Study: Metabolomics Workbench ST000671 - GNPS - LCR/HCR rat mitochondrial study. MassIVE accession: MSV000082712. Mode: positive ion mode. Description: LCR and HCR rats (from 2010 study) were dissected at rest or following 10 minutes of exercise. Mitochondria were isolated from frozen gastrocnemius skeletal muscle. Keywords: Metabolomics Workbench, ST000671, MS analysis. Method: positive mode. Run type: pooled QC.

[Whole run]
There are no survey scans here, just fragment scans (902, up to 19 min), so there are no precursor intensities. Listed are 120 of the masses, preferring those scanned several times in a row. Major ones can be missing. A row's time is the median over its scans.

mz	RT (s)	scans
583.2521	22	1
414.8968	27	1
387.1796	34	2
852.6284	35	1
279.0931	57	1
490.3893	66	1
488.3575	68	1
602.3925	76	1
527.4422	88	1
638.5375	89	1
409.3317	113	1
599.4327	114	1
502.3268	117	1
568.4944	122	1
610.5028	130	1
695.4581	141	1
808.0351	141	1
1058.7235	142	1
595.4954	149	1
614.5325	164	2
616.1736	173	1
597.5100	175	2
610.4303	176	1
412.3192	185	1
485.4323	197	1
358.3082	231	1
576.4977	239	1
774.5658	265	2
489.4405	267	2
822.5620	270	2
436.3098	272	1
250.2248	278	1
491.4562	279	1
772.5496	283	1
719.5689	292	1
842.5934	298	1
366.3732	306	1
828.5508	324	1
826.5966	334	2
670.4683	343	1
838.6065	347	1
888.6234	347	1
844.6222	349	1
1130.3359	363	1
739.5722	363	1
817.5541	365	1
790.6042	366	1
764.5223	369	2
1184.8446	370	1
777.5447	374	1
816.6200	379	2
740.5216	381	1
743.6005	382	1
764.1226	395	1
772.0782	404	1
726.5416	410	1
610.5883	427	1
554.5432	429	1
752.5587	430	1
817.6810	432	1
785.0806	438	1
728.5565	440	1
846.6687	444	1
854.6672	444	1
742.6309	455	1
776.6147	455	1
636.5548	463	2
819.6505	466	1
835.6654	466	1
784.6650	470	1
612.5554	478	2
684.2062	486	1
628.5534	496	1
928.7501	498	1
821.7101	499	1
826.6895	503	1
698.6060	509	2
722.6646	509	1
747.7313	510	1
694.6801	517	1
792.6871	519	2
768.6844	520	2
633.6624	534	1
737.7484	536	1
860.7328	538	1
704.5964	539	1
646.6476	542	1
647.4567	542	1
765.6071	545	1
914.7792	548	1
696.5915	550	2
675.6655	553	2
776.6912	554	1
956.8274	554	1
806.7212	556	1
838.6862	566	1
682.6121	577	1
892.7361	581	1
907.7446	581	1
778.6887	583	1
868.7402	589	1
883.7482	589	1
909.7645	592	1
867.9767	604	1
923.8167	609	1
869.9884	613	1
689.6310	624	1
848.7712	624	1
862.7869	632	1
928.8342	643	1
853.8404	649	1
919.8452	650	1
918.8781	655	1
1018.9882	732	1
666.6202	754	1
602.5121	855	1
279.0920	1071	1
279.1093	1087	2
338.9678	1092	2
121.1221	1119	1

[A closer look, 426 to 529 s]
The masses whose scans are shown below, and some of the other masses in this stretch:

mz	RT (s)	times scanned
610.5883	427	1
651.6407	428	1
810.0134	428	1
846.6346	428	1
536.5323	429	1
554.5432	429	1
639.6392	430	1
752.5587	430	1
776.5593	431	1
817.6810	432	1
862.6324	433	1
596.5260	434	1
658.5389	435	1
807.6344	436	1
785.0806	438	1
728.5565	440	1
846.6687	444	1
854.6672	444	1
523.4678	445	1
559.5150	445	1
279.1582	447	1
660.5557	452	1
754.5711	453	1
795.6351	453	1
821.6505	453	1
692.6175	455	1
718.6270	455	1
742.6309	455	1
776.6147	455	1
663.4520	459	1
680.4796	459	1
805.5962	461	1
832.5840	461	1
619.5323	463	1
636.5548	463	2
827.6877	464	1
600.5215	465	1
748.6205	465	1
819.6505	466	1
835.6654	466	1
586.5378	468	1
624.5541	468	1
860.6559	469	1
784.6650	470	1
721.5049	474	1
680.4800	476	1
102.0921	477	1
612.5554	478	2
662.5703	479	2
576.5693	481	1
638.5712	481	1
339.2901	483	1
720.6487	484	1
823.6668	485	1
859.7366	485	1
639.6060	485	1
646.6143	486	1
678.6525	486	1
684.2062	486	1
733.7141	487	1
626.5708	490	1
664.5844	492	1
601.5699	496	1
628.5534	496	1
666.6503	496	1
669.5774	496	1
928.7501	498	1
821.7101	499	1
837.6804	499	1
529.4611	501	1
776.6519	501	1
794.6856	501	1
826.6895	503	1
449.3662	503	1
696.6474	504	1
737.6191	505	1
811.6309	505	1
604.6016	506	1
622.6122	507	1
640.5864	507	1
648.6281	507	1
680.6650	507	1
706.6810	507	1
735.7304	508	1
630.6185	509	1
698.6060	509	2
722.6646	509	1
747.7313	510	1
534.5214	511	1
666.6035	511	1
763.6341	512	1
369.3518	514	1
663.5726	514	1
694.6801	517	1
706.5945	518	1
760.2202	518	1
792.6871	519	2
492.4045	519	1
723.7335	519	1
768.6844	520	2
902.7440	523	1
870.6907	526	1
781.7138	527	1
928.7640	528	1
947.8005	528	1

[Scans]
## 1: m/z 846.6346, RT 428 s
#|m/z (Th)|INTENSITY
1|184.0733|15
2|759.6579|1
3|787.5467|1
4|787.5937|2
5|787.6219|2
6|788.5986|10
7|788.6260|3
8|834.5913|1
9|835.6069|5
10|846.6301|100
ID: ether phosphatidylcholine; PC O-42:7; C50H88NO7P; [M+H]+. Sum composition; the individual chains are not resolved.
Peak assignments:
  184.0733 = C5H15NO4P+
  787.5937 = C47H82NO6P+•
  787.6219 = C48H86NO5P+•
  788.5986 = C47H83NO6P+ loss of C3H6O
  846.6301 = precursor

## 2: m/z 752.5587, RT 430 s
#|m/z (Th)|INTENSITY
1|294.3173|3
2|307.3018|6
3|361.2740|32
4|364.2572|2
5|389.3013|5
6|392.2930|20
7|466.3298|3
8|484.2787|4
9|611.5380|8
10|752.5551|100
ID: [M+H]+ of PE O-38:5, C43H78NO7P.
Peak assignments:
  294.3173 = C20H40N+
  307.3018 = C21H39O+
  361.2740 = C23H37O3+
  466.3298 = C23H49NO6P+
  611.5380 = C41H71O3+
  752.5551 = precursor

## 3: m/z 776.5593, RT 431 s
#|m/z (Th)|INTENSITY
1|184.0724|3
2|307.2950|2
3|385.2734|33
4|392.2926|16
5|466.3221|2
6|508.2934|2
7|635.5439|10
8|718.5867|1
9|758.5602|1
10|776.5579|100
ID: Ion formula C45H79NO7P+; adduct and structure open. Likely class: Glycerophospholipids.
Peak assignments:
  184.0724 = C5H15NO4P+
  392.2926 = C20H43NO4P+
  635.5439 = C43H71O3+
  776.5579 = precursor

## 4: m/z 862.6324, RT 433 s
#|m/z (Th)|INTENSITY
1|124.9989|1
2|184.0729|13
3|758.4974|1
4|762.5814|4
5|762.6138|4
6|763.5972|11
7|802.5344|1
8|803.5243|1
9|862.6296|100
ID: Lipid: PC 42:6 (C50H88NO8P, [M+H]+).
Peak assignments:
  184.0729 = C5H15NO4P+
  762.5814 = C45H81NO6P+
  862.6296 = precursor

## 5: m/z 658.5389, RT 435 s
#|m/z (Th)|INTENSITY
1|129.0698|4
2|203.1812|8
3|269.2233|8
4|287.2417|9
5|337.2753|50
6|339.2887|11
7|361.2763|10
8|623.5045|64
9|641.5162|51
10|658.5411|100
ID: DG 18:2_20:4, C41H68O5, [M+NH4]+; diacylglycerol by its class-specific fragments.
Peak assignments:
  129.0698 = C10H9+
  337.2753 = C21H37O3+
  339.2887 = C21H39O3+
  623.5045 = C41H67O4+ loss of H2O + NH3
  641.5162 = C41H69O5+ loss of NH3
  658.5411 = precursor

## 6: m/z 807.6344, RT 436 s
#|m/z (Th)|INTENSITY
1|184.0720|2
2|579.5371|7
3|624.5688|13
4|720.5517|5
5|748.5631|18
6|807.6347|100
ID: [M+Na]+ of SM 40:2;O2, C45H89N2O6P.
Peak assignments:
  748.5631 = C42H80NNaO6P+ loss of C3H9N
  807.6347 = precursor

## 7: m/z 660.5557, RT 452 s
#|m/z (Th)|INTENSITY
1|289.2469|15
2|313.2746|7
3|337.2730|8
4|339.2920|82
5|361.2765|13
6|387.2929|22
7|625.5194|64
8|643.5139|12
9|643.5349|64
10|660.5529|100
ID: Ion formula C41H74NO5+; adduct and structure open. Likely class: Glycerolipids.
Peak assignments:
  313.2746 = C19H37O3+
  337.2730 = C21H37O3+
  625.5194 = C41H69O4+ loss of H2O + NH3
  643.5349 = C41H71O5+ loss of NH3
  660.5529 = precursor

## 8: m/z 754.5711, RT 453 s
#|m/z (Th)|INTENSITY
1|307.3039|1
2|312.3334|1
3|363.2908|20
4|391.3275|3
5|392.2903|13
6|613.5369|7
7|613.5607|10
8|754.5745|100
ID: Ion formula C43H81NO7P+; adduct and structure open. Likely class: Glycerophospholipids.
Peak assignments:
  363.2908 = C23H39O3+
  392.2903 = C24H40O4+•
  754.5745 = precursor

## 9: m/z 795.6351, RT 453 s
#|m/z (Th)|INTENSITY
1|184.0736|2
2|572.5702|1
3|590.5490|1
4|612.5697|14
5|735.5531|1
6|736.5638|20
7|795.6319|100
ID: C44H89N2NaO6P+; most likely C44H89N2O6P as [M+Na]+. No structure assigned. Likely class: Sphingolipids.
Peak assignments:
  736.5638 = C41H80NNaO6P+ loss of C3H9N
  795.6319 = precursor

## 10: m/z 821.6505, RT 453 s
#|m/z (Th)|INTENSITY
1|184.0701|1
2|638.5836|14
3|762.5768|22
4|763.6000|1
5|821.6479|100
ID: C46H91N2NaO6P+; most likely C46H91N2O6P as [M+Na]+. No structure assigned. Likely class: Sphingolipids.
Peak assignments:
  762.5768 = C43H82NNaO6P+ loss of C3H9N
  763.6000 = C44H85NaO6P+ loss of C2H6N2
  821.6479 = precursor

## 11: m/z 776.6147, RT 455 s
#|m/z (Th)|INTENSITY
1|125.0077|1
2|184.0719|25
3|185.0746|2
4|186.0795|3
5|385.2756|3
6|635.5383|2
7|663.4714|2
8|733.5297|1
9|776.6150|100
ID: phosphatidylcholine; PC 35:0; C43H86NO8P; [M+H]+.
Peak assignments:
  385.2756 = C25H37O3+
  635.5383 = C36H76O6P+
  776.6150 = precursor

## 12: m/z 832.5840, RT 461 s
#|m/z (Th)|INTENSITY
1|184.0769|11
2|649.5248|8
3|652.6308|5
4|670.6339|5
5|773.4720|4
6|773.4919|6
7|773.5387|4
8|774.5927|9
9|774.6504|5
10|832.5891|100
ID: C48H83NO8P+; most likely C48H82NO8P as [M+H]+. No structure assigned.
Peak assignments:
  184.0769 = C12H10NO+
  773.5387 = C45H76NO7P+•
  832.5891 = precursor

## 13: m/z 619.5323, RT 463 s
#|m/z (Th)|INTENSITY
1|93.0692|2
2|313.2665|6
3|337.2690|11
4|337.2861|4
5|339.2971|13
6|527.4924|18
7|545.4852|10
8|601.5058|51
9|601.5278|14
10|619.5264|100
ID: Best ion formula, uncertain: C39H71O5+. A better scan would help confirm this.

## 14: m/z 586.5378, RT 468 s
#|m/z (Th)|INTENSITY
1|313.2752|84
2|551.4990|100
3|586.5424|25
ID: Ion formula C35H72NO5+; adduct and structure open.

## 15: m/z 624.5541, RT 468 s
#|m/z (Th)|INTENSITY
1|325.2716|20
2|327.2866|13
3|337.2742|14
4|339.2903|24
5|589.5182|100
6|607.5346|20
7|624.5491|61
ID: Fragments are those of a diacylglycerol. Mass fits DG 35:2, C38H70O5, as [M+NH4]+. Only the total of carbons and double bonds is known.
Peak assignments:
  337.2742 = C21H37O3+
  339.2903 = C21H39O3+
  589.5182 = C38H69O4+ loss of H2O + NH3
  607.5346 = C38H71O5+ loss of NH3

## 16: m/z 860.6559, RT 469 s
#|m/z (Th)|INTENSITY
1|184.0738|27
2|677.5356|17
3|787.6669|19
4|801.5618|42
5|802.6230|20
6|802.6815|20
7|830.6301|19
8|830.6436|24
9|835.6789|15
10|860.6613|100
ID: Level 4: C51H91NO7P+.
Peak assignments:
  184.0738 = C5H15NO4P+
  802.6230 = C49H87O6P+•
  830.6436 = C50H89NO6P+ loss of CH2O
  860.6613 = precursor

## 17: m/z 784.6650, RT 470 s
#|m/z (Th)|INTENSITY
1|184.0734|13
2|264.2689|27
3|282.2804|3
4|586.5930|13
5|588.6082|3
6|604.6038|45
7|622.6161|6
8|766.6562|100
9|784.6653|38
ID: C46H90NO8+; most likely C46H89NO8 as [M+H]+. No structure assigned. Likely class: Sphingolipids.
Peak assignments:
  264.2689 = C18H34N+
  586.5930 = C40H76NO+
  604.6038 = C40H78NO2+
  622.6161 = C40H80NO3+
  766.6562 = C46H88NO7+ loss of H2O
  784.6653 = precursor

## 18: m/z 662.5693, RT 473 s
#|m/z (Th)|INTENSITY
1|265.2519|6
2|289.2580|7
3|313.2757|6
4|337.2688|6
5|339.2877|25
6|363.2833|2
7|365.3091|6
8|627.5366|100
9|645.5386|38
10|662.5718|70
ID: C41H76NO5+; most likely C41H72O5 as [M+NH4]+. No structure assigned. Likely class: Glycerolipids.
Peak assignments:
  265.2519 = C18H33O+
  313.2757 = C19H37O3+
  339.2877 = C21H39O3+
  627.5366 = C41H71O4+ loss of H2O + NH3
  662.5718 = precursor

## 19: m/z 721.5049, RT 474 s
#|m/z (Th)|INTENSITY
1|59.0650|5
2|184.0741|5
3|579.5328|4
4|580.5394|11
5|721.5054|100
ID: Best ion formula, uncertain: C44H70N2O4P+. This ion alone may not settle the call.

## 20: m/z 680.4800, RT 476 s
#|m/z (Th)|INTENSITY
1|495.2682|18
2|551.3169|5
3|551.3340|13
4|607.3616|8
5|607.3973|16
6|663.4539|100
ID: Likely Tris(2,4-di-tert-butylphenyl)phosphate, CC(C)(C)c1ccc(OP(=O)(Oc2ccc(C(C)(C)C)cc2C(C)(C)C)Oc2ccc(C(C)(C)C)cc2C(C)(C)C)c(C(C)(C)C)c1 (C42H63O4P, [M+NH4]+). Likely class: Organic phosphoric acids and derivatives.
Peak assignments:
  495.2682 = C30H40O4P+
  663.4539 = C42H64O4P+ loss of NH3
Candidates for C42H63O4P [M+NH4]+, with the chance of each:
  Tris(2,4-di-tert-butylphenyl)phosphate, CC(C)(C)c1ccc(OP(=O)(Oc2ccc(C(C)(C)C)cc2C(C)(C)C)Oc2ccc(C(C)(C)C)cc2C(C)(C)C)c(C(C)(C)C)c1 0.72
  tris(3,5-ditert-butylphenyl) phosphate, CC(C)(C)c1cc(OP(=O)(Oc2cc(C(C)(C)C)cc(C(C)(C)C)c2)Oc2cc(C(C)(C)C)cc(C(C)(C)C)c2)cc(C(C)(C)C)c1 0.04
  something else 0.24

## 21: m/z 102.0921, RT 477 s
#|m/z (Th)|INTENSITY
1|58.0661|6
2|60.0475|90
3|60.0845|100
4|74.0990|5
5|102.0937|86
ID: Best ion formula, uncertain: C5H12NO+.

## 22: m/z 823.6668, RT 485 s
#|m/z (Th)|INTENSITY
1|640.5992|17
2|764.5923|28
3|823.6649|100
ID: [M+Na]+ of SM 41:1;O2, C46H93N2O6P.
Peak assignments:
  764.5923 = C43H84NNaO6P+ loss of C3H9N
  823.6649 = precursor

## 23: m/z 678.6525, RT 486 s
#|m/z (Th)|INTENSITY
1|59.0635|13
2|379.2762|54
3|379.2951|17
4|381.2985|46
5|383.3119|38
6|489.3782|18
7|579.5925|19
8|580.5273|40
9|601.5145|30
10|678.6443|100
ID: Reads as inorganic or metal-containing ion. A better scan would help confirm this.

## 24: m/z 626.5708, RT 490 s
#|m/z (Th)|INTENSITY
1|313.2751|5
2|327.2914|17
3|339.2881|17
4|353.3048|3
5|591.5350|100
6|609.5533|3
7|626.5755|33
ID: C38H76NO5+; most likely C38H72O5 as [M+NH4]+. No structure assigned. Likely class: Glycerolipids.
Peak assignments:
  313.2751 = C19H37O3+
  327.2914 = C20H39O3+
  339.2881 = C21H39O3+
  591.5350 = C38H71O4+ loss of H2O + NH3
  626.5755 = precursor

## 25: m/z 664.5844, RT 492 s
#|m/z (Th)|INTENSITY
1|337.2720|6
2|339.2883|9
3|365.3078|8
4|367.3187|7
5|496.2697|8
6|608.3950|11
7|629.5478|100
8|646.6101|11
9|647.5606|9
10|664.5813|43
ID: C41H78NO5+; most likely C41H74O5 as [M+NH4]+. No structure assigned. Likely class: Glycerolipids.
Peak assignments:
  339.2883 = C21H39O3+
  629.5478 = C41H73O4+ loss of H2O + NH3
  647.5606 = C41H75O5+ loss of NH3
  664.5813 = precursor

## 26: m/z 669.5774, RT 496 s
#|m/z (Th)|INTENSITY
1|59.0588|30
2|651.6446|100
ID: Reads as inorganic or metal-containing ion.

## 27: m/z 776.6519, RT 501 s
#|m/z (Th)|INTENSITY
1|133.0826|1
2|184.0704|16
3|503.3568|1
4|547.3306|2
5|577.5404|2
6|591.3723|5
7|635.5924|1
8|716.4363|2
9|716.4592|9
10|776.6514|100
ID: Ion formula C44H91NO7P+; adduct and structure open.

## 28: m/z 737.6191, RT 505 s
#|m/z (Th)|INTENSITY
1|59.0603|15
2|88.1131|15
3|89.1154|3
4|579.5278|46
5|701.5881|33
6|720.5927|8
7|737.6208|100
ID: Precursor loses NH3 to 720.5927. Low-mass fragments fit 88.1131 C5H14N+, 59.0603 C2H7N2+. No confident formula. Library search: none.

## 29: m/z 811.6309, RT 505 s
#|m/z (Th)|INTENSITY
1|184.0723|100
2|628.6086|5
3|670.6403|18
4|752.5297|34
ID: Best ion formula, uncertain: C46H88N2O7P+. Likely class: Glycerophospholipids.

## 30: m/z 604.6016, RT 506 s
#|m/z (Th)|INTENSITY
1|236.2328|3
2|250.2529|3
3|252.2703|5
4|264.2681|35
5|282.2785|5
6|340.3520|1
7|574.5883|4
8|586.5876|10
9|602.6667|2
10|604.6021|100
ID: Ion formula C40H78NO2+; adduct and structure open. Likely class: Sphingolipids.
Peak assignments:
  250.2529 = C17H32N+
  252.2703 = C17H34N+
  264.2681 = C18H34N+
  282.2785 = C18H36NO+
  604.6021 = precursor

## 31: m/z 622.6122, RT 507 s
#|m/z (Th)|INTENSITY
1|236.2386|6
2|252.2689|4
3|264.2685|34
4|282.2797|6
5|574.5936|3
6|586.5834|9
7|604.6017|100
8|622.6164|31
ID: The fragments point to ceramide: Cer 18:1;O2/22:0, C40H79NO3, [M+H]+.
Peak assignments:
  236.2386 = C16H30N+
  264.2685 = C18H34N+
  282.2797 = C18H36NO+
  604.6017 = C40H78NO2+ loss of H2O
  622.6164 = precursor

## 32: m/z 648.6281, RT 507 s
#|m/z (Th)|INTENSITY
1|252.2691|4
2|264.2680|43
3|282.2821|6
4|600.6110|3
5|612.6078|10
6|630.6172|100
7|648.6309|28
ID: [M+H]+ of Cer 18:1;O2/24:1, C42H81NO3 (rule-based lipid annotation).
Peak assignments:
  264.2680 = C18H34N+
  612.6078 = C42H78NO+ loss of 2 H2O
  630.6172 = C42H80NO2+ loss of H2O
  648.6309 = precursor

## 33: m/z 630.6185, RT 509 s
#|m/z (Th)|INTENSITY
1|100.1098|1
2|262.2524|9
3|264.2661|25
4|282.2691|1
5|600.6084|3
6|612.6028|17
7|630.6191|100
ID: Appears at about the same time as scan 32, and the two masses fit one molecule, C42H81NO3, as [M+H]+ there and [M+H-H2O]+ here. So this ion is probably C42H80NO2+.

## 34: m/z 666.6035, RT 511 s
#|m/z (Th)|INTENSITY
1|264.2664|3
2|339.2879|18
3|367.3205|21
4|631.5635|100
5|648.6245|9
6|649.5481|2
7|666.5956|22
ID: Fragments are those of a diacylglycerol. Mass fits DG 18:1_20:1, C41H76O5, as [M+NH4]+.
Peak assignments:
  339.2879 = C21H39O3+
  367.3205 = C23H43O3+
  631.5635 = C41H75O4+ loss of H2O + NH3

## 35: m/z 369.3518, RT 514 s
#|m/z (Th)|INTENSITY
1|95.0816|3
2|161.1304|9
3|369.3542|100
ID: Ion formula C27H45+; adduct and structure open. A better scan would help confirm this.

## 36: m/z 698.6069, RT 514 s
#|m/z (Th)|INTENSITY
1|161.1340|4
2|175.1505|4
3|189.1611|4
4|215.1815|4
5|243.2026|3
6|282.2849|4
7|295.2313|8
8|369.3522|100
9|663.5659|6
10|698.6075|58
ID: C45H80NO4+; most likely C45H76O4 as [M+NH4]+. No structure assigned. Likely class: Steroids and steroid derivatives. A better scan would help confirm this.
Peak assignments:
  369.3522 = C27H45+
  698.6075 = precursor

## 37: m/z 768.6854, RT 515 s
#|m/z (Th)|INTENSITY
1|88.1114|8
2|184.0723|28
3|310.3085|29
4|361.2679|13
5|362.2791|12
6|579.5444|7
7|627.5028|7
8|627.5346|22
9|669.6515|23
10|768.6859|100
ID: Low-mass fragments fit 88.1114 C5H14N+. No confident formula. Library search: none.

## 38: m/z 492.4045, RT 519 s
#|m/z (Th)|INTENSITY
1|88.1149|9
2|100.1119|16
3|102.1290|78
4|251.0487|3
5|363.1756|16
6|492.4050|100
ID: Best ion formula, uncertain: C30H54NO4+.
Peak assignments:
  100.1119 = C6H14N+
  102.1290 = C6H16N+
  492.4050 = precursor
Candidates for C30H53NO4 [M+H]+, with the chance of each:
  CCN(CC)CCOC(=O)CCC(C)C1CCC2C3CCC4CC(O)CCC4(C)C3CC(O)C12C 0.22
  something else 0.78

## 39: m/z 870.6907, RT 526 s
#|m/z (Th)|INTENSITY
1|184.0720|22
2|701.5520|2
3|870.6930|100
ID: Best ion formula, uncertain: C50H97NO8P+. A better scan would help confirm this.

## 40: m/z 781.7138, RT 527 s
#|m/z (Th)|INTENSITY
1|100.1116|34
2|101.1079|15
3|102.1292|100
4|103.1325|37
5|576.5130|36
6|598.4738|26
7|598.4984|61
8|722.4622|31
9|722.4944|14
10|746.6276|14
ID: Low-mass fragments fit 101.1079 C5H13N2+, 100.1116 C6H14N+. No confident formula. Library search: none.

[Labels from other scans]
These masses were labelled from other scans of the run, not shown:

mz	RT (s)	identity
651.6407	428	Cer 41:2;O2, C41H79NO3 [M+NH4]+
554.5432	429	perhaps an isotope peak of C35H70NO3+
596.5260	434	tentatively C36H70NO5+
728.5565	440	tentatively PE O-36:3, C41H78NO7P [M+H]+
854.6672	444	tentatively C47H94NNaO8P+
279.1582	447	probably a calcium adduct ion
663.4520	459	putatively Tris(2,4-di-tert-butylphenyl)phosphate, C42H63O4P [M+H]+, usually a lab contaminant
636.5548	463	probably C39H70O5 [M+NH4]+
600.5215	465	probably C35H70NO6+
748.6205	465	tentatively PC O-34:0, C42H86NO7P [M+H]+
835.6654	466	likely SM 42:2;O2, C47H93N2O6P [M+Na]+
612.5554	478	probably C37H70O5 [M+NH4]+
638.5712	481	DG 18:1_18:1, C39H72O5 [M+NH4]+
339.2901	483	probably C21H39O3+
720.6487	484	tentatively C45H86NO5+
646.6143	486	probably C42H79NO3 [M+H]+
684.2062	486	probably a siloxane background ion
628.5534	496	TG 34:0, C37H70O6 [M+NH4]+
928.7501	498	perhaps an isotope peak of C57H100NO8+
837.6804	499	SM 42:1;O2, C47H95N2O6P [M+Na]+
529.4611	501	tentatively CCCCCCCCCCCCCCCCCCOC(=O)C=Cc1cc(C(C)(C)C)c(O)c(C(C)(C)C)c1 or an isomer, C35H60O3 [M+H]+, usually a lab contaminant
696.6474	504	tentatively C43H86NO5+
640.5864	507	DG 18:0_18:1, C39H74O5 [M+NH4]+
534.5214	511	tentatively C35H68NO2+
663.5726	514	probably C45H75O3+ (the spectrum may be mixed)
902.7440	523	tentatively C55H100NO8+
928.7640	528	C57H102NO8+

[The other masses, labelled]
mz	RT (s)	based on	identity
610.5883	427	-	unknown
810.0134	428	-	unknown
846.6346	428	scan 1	PC O-42:7, C50H88NO7P [M+H]+
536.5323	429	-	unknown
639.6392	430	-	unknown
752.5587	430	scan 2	PE O-38:5, C43H78NO7P [M+H]+
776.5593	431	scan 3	C45H79NO7P+
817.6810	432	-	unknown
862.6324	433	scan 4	PC 42:6, C50H88NO8P [M+H]+
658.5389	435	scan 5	DG 18:2_20:4, C41H68O5 [M+NH4]+
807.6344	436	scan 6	SM 40:2;O2, C45H89N2O6P [M+Na]+
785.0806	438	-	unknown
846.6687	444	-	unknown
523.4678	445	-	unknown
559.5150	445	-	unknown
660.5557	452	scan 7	C41H74NO5+
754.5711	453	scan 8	C43H81NO7P+
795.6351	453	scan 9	probably C44H89N2O6P [M+Na]+
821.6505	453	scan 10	probably C46H91N2O6P [M+Na]+
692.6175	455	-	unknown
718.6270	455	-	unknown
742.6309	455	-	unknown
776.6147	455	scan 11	PC 35:0, C43H86NO8P [M+H]+
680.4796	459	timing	probably [M+NH4]+ of the molecule that gives 663.4520 (putatively Tris(2,4-di-tert-butylphenyl)phosphate), usually a lab contaminant
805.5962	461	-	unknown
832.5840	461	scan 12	probably C48H82NO8P [M+H]+
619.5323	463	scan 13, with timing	probably [M+H]+ of the molecule that gives 636.5548 (C39H70O5)
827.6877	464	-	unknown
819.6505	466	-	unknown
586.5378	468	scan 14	probably C35H72NO5+
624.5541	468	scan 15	DG 35:2, C38H70O5 [M+NH4]+
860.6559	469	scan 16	C51H91NO7P+
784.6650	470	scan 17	probably C46H89NO8 [M+H]+
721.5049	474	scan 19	tentatively C44H70N2O4P+
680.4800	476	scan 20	likely Tris(2,4-di-tert-butylphenyl)phosphate, C42H63O4P [M+NH4]+, usually a lab contaminant
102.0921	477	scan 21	tentatively C5H12NO+
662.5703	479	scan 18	probably C41H72O5 [M+NH4]+
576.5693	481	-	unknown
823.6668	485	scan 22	SM 41:1;O2, C46H93N2O6P [M+Na]+
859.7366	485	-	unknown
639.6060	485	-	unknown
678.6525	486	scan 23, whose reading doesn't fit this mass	unknown
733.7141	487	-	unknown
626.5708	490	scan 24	probably C38H72O5 [M+NH4]+
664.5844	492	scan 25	probably C41H74O5 [M+NH4]+
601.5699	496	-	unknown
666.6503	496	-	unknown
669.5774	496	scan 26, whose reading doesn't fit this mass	unknown
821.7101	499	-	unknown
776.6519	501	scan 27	probably C44H91NO7P+
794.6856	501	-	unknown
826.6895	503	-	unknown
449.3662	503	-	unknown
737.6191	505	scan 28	unknown
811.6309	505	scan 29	tentatively C46H88N2O7P+
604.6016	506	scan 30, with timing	probably [M+H-H2O]+ of the molecule that gives 622.6122 (Cer 18:1;O2/22:0)
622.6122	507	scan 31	Cer 18:1;O2/22:0, C40H79NO3 [M+H]+
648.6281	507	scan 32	Cer 18:1;O2/24:1, C42H81NO3 [M+H]+
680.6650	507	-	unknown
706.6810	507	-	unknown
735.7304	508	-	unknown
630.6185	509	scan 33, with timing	probably [M+H-H2O]+ of the molecule that gives 648.6281 (Cer 18:1;O2/24:1)
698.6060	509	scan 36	probably C45H76O4 [M+NH4]+
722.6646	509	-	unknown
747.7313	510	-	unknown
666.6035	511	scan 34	DG 18:1_20:1, C41H76O5 [M+NH4]+
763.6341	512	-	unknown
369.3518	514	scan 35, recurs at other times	probably C27H45+ (perhaps background, or a peak's tail)
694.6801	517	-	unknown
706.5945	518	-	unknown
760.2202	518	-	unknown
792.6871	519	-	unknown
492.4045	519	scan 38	tentatively C30H54NO4+
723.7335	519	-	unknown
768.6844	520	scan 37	unknown
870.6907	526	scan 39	tentatively C50H97NO8P+
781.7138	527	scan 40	unknown
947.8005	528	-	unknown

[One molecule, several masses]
- At 459 s, 2 masses probably come from one molecule, putatively Tris(2,4-di-tert-butylphenyl)phosphate (C42H63O4P), usually a lab contaminant: 663.4520 [M+H]+ and 680.4796 [M+NH4]+.
- At 463 s, 2 masses probably come from one molecule, C39H70O5: 636.5548 [M+NH4]+ and 619.5323 [M+H]+.
- At 507 s, 2 masses probably come from one molecule, Cer 18:1;O2/22:0 (C40H79NO3): 622.6122 [M+H]+ and 604.6016 [M+H-H2O]+.
- At 507 s, 2 masses probably come from one molecule, Cer 18:1;O2/24:1 (C42H81NO3): 648.6281 [M+H]+ and 630.6185 [M+H-H2O]+.